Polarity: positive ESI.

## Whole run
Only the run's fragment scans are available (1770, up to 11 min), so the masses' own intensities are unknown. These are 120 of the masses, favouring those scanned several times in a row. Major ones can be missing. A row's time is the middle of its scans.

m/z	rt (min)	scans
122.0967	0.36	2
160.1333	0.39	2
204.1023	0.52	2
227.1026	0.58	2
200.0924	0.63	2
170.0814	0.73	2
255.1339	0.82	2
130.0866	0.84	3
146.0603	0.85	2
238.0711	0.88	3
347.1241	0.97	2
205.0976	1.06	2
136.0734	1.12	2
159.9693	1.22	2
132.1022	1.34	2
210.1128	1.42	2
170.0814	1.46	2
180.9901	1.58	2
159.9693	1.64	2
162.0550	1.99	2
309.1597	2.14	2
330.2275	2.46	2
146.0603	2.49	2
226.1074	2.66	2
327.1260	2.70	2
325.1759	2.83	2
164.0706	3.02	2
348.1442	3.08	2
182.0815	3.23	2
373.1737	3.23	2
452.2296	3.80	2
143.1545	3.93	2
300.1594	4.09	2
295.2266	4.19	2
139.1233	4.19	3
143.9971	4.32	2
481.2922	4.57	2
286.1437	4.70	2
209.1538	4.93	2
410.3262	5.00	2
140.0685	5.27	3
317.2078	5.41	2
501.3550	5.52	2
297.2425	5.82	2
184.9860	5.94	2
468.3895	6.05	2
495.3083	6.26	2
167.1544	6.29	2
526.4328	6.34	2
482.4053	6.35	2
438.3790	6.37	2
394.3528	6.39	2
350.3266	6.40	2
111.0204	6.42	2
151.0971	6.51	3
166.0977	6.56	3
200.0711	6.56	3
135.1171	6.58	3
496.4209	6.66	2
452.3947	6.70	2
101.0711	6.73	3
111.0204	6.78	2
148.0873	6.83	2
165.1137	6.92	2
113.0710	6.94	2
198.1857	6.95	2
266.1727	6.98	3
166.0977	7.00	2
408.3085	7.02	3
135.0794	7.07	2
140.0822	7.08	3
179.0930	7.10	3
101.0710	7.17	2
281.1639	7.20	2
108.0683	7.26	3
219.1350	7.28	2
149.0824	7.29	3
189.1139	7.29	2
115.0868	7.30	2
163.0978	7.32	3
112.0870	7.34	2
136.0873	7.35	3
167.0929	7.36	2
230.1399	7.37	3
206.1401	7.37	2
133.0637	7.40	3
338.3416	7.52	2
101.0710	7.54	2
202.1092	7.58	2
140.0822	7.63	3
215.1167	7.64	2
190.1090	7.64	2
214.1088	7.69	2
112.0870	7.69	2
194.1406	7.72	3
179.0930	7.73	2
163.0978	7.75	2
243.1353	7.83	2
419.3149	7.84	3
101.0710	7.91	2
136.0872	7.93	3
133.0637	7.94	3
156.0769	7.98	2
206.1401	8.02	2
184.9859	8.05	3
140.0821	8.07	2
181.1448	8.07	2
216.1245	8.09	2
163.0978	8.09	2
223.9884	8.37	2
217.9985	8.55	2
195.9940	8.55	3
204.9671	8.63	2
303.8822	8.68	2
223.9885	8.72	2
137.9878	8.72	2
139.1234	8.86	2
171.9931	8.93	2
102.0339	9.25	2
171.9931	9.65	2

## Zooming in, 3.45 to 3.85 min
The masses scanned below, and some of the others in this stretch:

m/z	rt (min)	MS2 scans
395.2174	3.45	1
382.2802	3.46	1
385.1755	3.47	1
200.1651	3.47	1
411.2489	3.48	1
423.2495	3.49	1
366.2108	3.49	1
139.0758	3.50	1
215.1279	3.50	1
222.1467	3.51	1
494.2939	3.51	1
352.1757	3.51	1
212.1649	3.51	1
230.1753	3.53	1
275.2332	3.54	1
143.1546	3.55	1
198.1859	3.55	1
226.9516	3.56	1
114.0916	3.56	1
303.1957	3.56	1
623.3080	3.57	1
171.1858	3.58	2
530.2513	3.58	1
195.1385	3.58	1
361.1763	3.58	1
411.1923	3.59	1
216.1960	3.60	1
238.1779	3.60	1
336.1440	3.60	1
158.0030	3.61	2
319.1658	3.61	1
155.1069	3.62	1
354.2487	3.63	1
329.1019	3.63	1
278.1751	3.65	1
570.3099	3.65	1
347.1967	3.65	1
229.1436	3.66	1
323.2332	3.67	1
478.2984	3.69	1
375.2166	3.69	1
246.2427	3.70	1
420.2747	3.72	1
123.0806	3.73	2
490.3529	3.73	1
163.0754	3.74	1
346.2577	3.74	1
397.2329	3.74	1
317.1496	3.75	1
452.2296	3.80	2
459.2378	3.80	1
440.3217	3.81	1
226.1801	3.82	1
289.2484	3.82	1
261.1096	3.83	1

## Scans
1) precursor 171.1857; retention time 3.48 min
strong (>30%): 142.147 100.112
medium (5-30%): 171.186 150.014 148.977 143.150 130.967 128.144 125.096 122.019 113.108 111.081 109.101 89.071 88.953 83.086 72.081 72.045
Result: C10H23N2+; most likely C10H22N2 as [M+H]+. No structure assigned.
Peaks:
- 171.186 = C10H23N2+ precursor
- 128.144 = C8H18N+ (C2H5N lost)
- 113.108 = C6H13N2+ (C4H10 lost)
- 100.112 = C6H14N+ (C4H9N lost)
- 83.086 = C6H11+ (C4H12N2 lost)
- 72.081 = C4H10N+ (C6H13N lost)

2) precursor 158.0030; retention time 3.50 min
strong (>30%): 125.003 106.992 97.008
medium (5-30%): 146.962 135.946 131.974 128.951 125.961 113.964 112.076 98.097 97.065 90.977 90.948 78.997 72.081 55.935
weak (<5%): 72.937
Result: Formula: undetermined. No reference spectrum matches.

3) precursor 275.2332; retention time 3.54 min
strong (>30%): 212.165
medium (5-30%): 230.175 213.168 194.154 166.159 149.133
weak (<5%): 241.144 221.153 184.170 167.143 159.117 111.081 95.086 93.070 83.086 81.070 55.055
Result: Best ion formula, uncertain: C14H31N2O3+. A better scan would help confirm this.
Peaks:
- 230.175 = C12H24NO3+ (C2H7N lost)
- 212.165 = C12H22NO2+
- 194.154 = C12H20NO+
- 184.170 = C11H22NO+ (C3H9NO2 lost)
- 166.159 = C11H20N+
- 149.133 = C11H17+
- 81.070 = C6H9+

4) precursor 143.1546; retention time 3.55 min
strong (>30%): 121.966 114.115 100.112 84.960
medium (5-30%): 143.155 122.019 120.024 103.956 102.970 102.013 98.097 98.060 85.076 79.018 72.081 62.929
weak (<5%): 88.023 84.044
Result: C8H19N2+; most likely C8H18N2 as [M+H]+. No structure assigned. Some main peaks are unassigned, so the spectrum may be mixed.

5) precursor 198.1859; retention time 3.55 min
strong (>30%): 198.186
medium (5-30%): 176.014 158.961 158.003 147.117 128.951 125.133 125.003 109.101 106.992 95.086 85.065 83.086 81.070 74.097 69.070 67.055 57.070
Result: Ion formula C12H24NO+; adduct and structure open. A better scan would help confirm this.

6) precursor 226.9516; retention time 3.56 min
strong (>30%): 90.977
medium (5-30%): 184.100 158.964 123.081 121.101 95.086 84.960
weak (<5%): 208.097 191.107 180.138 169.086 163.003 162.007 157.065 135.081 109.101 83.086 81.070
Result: Formula: undetermined. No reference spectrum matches.

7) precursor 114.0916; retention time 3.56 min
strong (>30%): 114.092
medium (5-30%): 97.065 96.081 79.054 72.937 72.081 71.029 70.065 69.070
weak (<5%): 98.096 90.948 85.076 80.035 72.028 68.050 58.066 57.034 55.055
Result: C6H12NO+; most likely C6H11NO as [M+H]+. No structure assigned.
Candidates for C6H11NO [M+H]+, with the chance of each:
- 3-iminohexan-2-one, CCCC(=N)C(C)=O 8%
- 2-Acetylpyrrolidine, CC(=O)C1CCCN1 5%
- 5-iminohexan-2-one, CC(=N)CCC(C)=O 3%
- none of these 84%
Peaks:
- 114.092 = C6H12NO+ precursor
- 97.065 = C6H9O+ (NH3 lost)
- 96.081 = C6H10N+ (H2O lost)
- 79.054 = C6H7+ (H2O + NH3 lost)
- 72.081 = C4H10N+ (C2H2O lost)
- 70.065 = C4H8N+ (C2H4O lost)
- 69.070 = C5H9+ (CH3NO lost)
- 68.050 = C4H6N+ (C2H6O lost)
- 58.066 = C3H8N+ (C3H4O lost)
- 57.034 = C3H5O+ (C3H7N lost)
- 55.055 = C4H7+ (C2H5NO lost)

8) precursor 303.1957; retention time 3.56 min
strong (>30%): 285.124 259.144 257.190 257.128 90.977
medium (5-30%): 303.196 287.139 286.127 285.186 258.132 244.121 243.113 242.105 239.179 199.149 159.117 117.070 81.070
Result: Best ion formula, uncertain: C19H27O3+. Some main peaks are unassigned, so the spectrum may be mixed.

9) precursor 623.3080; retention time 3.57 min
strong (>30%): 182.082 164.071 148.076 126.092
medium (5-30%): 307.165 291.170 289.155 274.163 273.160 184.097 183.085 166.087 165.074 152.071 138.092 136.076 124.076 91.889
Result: Best ion formula, uncertain: C33H43N4O8+. This ion alone may not settle the call.
Peaks:
- 307.165 = C16H23N2O4+
- 291.170 = C16H23N2O3+
- 289.155 = C16H21N2O3+
- 273.160 = C16H21N2O2+
- 184.097 = C9H14NO3+
- 182.082 = C9H12NO3+
- 166.087 = C9H12NO2+
- 164.071 = C9H10NO2+
- 152.071 = C8H10NO2+
- 148.076 = C9H10NO+
- 138.092 = C8H12NO+
- 136.076 = C8H10NO+
- 126.092 = C7H12NO+
- 124.076 = C7H10NO+

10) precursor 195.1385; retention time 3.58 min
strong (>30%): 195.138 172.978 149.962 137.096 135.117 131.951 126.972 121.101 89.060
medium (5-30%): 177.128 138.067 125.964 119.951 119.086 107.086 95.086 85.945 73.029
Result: Neutral losses: H2O to 177.128, C2H4O2 to 135.117. Fragments with one fitting formula: 138.067 C6H8N3O+, 137.096 C9H13O+, 135.117 C10H15+, 121.101 C9H13+, 119.086 C9H11+, 107.086 C8H11+, 95.086 C7H11+, 89.060 C4H9O2+, 73.029 C3H5O2+. Formula: undetermined. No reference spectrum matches.

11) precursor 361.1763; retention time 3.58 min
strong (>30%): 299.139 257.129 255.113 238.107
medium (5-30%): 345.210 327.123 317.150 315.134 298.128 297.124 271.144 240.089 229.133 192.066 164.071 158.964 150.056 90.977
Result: Best ion formula, uncertain: C19H25N2O5+. A better scan would help confirm this.
Peaks:
- 317.150 = C17H21N2O4+ (C2H4O lost)
- 315.134 = C17H19N2O4+ (C2H6O lost)
- 299.139 = C17H19N2O3+ (C2H6O2 lost)
- 297.124 = C17H17N2O3+
- 271.144 = C16H19N2O2+ (C3H6O3 lost)
- 257.129 = C15H17N2O2+
- 255.113 = C15H15N2O2+
- 238.107 = C12H16NO4+
- 229.133 = C14H17N2O+
- 192.066 = C10H10NO3+
- 164.071 = C9H10NO2+
- 150.056 = C8H8NO2+

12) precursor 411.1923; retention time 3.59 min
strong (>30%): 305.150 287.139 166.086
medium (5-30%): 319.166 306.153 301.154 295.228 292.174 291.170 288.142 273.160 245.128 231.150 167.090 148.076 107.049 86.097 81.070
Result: Fragments with one fitting formula: 107.049 C7H7O+, 86.097 C5H12N+, 81.070 C6H9+. Candidate ion formulas, none certain: C23H27N2O5+ 0.13. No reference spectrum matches.

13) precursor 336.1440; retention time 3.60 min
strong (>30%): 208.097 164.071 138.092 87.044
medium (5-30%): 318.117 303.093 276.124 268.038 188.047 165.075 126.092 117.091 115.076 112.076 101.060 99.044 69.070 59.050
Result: Ion formula C17H22NO6+; adduct and structure open.
Peaks:
- 276.124 = C15H18NO4+ (C2H4O2 lost)
- 208.097 = C11H14NO3+
- 188.047 = C11H8O3+•
- 164.071 = C9H10NO2+
- 138.092 = C8H12NO+
- 126.092 = C7H12NO+
- 117.091 = C6H13O2+
- 115.076 = C6H11O2+
- 112.076 = C6H10NO+
- 101.060 = C5H9O2+
- 99.044 = C5H7O2+
- 87.044 = C4H7O2+
- 69.070 = C5H9+
- 59.050 = C3H7O+

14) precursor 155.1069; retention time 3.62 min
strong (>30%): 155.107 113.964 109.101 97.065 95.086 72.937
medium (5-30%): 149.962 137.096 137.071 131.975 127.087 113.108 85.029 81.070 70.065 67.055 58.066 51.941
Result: Neutral losses: H2O to 137.096, CH2O2 to 109.101, C2H4O2 to 95.086. Fragments with one fitting formula: 137.096 C9H13O+, 127.087 C6H11N2O+, 113.108 C6H13N2+, 109.101 C8H13+, 97.065 C6H9O+, 95.086 C7H11+, 85.029 C4H5O2+, 81.070 C6H9+, 67.055 C5H7+. Formula: undetermined. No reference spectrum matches.

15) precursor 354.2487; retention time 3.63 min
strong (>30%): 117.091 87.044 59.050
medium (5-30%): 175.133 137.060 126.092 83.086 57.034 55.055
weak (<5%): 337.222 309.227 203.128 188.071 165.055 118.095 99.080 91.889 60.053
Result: Ion formula C16H36NO7+; adduct and structure open.
Peaks:
- 337.222 = C16H33O7+ (NH3 lost)
- 309.227 = C15H33O6+ (CH3NO lost)
- 175.133 = C9H19O3+
- 165.055 = C9H9O3+
- 137.060 = C8H9O2+
- 117.091 = C6H13O2+
- 87.044 = C4H7O2+
- 83.086 = C6H11+
- 59.050 = C3H7O+
- 57.034 = C3H5O+
- 55.055 = C4H7+

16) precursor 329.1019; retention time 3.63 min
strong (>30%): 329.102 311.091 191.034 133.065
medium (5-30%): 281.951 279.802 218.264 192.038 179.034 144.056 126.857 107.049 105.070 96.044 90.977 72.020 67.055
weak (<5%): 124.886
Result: C18H17O6+; most likely C18H16O6 as [M+H]+. No structure assigned.
Peaks:
- 329.102 = C18H17O6+ precursor
- 311.091 = C18H15O5+ (H2O lost)
- 191.034 = C10H7O4+
- 179.034 = C9H7O4+
- 133.065 = C9H9O+
- 107.049 = C7H7O+
- 105.070 = C8H9+
- 67.055 = C5H7+

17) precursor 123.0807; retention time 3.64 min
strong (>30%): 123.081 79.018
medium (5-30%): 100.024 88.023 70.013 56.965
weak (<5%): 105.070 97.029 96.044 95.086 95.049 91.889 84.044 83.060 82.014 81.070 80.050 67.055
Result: C8H11O+; most likely C8H10O as [M+H]+. No structure assigned.

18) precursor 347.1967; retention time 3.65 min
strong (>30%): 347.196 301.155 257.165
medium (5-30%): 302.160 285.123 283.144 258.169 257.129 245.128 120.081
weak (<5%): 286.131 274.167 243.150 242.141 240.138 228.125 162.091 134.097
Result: C19H27N2O4+; most likely C19H26N2O4 as [M+H]+. No structure assigned.
Peaks:
- 347.196 = C19H27N2O4+ precursor
- 301.155 = C17H21N2O3+ (C2H6O lost)
- 285.123 = C16H17N2O3+
- 283.144 = C17H19N2O2+
- 257.165 = C16H21N2O+ (C3H6O3 lost)
- 257.129 = C15H17N2O2+ (C4H10O2 lost)
- 245.128 = C14H17N2O2+
- 243.150 = C15H19N2O+
- 120.081 = C8H10N+

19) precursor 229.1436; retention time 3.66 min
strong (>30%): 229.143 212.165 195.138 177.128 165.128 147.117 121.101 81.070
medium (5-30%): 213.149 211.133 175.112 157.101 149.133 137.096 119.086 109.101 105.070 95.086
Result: Ion formula C12H21O4+; adduct and structure open.
Peaks:
- 229.143 = C12H21O4+ precursor
- 211.133 = C12H19O3+ (H2O lost)
- 175.112 = C12H15O+ (3 H2O lost)
- 165.128 = C11H17O+ (CH2O2 + H2O lost)
- 157.101 = C12H13+
- 149.133 = C11H17+ (CH4O4 lost)
- 147.117 = C11H15+
- 137.096 = C9H13O+ (C3H8O3 lost)
- 121.101 = C9H13+
- 119.086 = C9H11+
- 109.101 = C8H13+
- 105.070 = C8H9+
- 95.086 = C7H11+
- 81.070 = C6H9+

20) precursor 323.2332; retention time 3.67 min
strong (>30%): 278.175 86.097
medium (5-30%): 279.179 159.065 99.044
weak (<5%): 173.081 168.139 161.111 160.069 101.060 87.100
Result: Neutral losses: C2H7N to 278.175. Candidate ion formulas, none certain: C18H31N2O3+ 0.51. The first would be C18H30N2O3 as [M+H]+. Under C18H31N2O3+: fragment formulas: 278.175 C16H24NO3+, 99.044 C5H7O2+, 86.097 C5H12N+. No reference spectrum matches.

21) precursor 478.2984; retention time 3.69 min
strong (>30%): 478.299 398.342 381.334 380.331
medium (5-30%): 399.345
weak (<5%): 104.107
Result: Best ion formula, uncertain: C27H44NO4S+. Class: Steroids and steroid derivatives.
Peaks:
- 478.299 = C27H44NO4S+ precursor
- 398.342 = C27H44NO+ (SO3 lost)
- 380.331 = C27H42N+ (H2O4S lost)

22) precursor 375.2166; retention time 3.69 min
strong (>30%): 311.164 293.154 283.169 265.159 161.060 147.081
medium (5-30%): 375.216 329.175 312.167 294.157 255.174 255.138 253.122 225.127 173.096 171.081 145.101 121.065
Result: C22H31O5+; most likely C22H30O5 as [M+H]+. No structure assigned.
Peaks:
- 375.216 = C22H31O5+ precursor
- 329.175 = C20H25O4+ (C2H6O lost)
- 311.164 = C20H23O3+
- 293.154 = C20H21O2+
- 283.169 = C19H23O2+ (C3H8O3 lost)
- 265.159 = C19H21O+
- 255.174 = C18H23O+
- 255.138 = C17H19O2+
- 225.127 = C16H17O+
- 173.096 = C12H13O+
- 171.081 = C12H11O+
- 161.060 = C10H9O2+
- 147.081 = C10H11O+
- 145.101 = C11H13+
- 121.065 = C8H9O+

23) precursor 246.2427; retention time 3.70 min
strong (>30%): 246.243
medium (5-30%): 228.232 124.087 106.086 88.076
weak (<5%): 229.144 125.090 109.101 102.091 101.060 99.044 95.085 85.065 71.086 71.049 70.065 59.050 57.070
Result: Ion formula C14H32NO2+; adduct and structure open.

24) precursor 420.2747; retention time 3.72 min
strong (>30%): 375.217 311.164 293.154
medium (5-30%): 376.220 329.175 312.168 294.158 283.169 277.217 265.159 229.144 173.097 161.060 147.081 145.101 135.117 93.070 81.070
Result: Best ion formula, uncertain: C24H38NO5+. Some main peaks are unassigned, so the spectrum may be mixed.

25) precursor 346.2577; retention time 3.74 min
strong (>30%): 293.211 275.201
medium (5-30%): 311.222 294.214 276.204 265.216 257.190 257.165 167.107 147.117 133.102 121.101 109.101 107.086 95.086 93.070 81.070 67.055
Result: A weak lead: FA 18:2;O3, C18H32O5, [M+NH4]+.
Peaks:
- 311.222 = C18H31O4+ (H2O + NH3 lost)
- 293.211 = C18H29O3+ (2 H2O + NH3 lost)
- 275.201 = C18H27O2+
- 265.216 = C17H29O2+
- 257.190 = C18H25O+
- 167.107 = C10H15O2+
- 147.117 = C11H15+
- 133.102 = C10H13+
- 121.101 = C9H13+
- 109.101 = C8H13+
- 107.086 = C8H11+
- 95.086 = C7H11+
- 93.070 = C7H9+
- 81.070 = C6H9+
- 67.055 = C5H7+

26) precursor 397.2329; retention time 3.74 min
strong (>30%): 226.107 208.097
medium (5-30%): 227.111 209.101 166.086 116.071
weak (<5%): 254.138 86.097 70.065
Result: Fragments with one fitting formula: 116.071 C5H10NO2+. Candidate ion formulas, none certain: C20H33N2O6+ 0.23. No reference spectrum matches.

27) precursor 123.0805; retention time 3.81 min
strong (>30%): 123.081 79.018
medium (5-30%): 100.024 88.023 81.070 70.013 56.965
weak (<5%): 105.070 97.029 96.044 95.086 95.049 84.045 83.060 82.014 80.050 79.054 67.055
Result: C8H11O+; most likely C8H10O as [M+H]+. No structure assigned.
Peaks:
- 123.081 = C8H11O+ precursor
- 95.086 = C7H11+ (CO lost)
- 95.049 = C6H7O+ (C2H4 lost)
- 81.070 = C6H9+ (C2H2O lost)
- 79.054 = C6H7+ (C2H4O lost)
- 79.018 = C5H3O+ (C3H8 lost)
- 67.055 = C5H7+ (C3H4O lost)

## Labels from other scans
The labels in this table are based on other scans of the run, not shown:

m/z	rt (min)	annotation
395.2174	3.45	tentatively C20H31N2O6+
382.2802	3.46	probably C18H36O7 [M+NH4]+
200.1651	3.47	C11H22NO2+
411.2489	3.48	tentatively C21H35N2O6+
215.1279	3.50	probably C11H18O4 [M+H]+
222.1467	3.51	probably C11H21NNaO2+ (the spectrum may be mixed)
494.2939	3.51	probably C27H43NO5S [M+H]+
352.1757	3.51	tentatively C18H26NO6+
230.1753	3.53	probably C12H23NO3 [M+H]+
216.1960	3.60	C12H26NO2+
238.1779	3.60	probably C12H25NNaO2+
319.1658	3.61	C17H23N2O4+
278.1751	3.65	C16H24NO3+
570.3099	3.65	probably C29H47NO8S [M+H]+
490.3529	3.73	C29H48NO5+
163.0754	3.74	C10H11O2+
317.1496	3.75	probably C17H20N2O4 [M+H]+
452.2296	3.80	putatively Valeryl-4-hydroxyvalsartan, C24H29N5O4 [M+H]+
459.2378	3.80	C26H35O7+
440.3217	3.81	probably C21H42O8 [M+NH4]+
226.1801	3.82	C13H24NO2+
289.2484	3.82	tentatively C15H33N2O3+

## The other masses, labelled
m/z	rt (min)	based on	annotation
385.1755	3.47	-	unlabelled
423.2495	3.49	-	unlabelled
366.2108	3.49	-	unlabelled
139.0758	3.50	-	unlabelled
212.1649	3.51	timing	probably [M+H-H2O]+ of the molecule that gives 230.1753 (C12H23NO3)
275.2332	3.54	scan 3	tentatively C14H31N2O3+
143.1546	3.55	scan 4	probably C8H18N2 [M+H]+ (the spectrum may be mixed)
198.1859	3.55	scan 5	probably C12H24NO+
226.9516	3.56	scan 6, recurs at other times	unlabelled (perhaps background, or a peak's tail)
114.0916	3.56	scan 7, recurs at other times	probably C6H11NO [M+H]+ (perhaps background, or a peak's tail)
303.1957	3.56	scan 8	tentatively C19H27O3+ (the spectrum may be mixed)
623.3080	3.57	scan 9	tentatively C33H43N4O8+
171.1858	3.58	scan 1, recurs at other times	probably C10H22N2 [M+H]+ (perhaps background, or a peak's tail)
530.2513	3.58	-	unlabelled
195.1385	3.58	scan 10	unlabelled
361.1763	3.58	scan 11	tentatively C19H25N2O5+
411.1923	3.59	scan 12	unlabelled
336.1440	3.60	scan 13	C17H22NO6+
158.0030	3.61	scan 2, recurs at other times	unlabelled (perhaps background, or a peak's tail)
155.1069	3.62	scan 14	unlabelled
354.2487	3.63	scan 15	C16H36NO7+
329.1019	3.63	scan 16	probably C18H16O6 [M+H]+
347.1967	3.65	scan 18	probably C19H26N2O4 [M+H]+
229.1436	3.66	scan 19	C12H21O4+
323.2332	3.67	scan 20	unlabelled
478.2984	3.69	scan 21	tentatively C27H44NO4S+
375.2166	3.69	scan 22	probably C22H30O5 [M+H]+
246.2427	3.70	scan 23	probably C14H32NO2+
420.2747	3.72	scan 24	tentatively C24H38NO5+ (the spectrum may be mixed)
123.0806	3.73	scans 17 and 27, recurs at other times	probably C8H10O [M+H]+ (perhaps background, or a peak's tail)
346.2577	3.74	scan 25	tentatively FA 18:2;O3, C18H32O5 [M+NH4]+
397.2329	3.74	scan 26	unlabelled
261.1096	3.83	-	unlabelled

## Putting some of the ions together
- At 3.53 min, 2 masses probably come from one molecule, C12H23NO3: 230.1753 [M+H]+ and 212.1649 [M+H-H2O]+.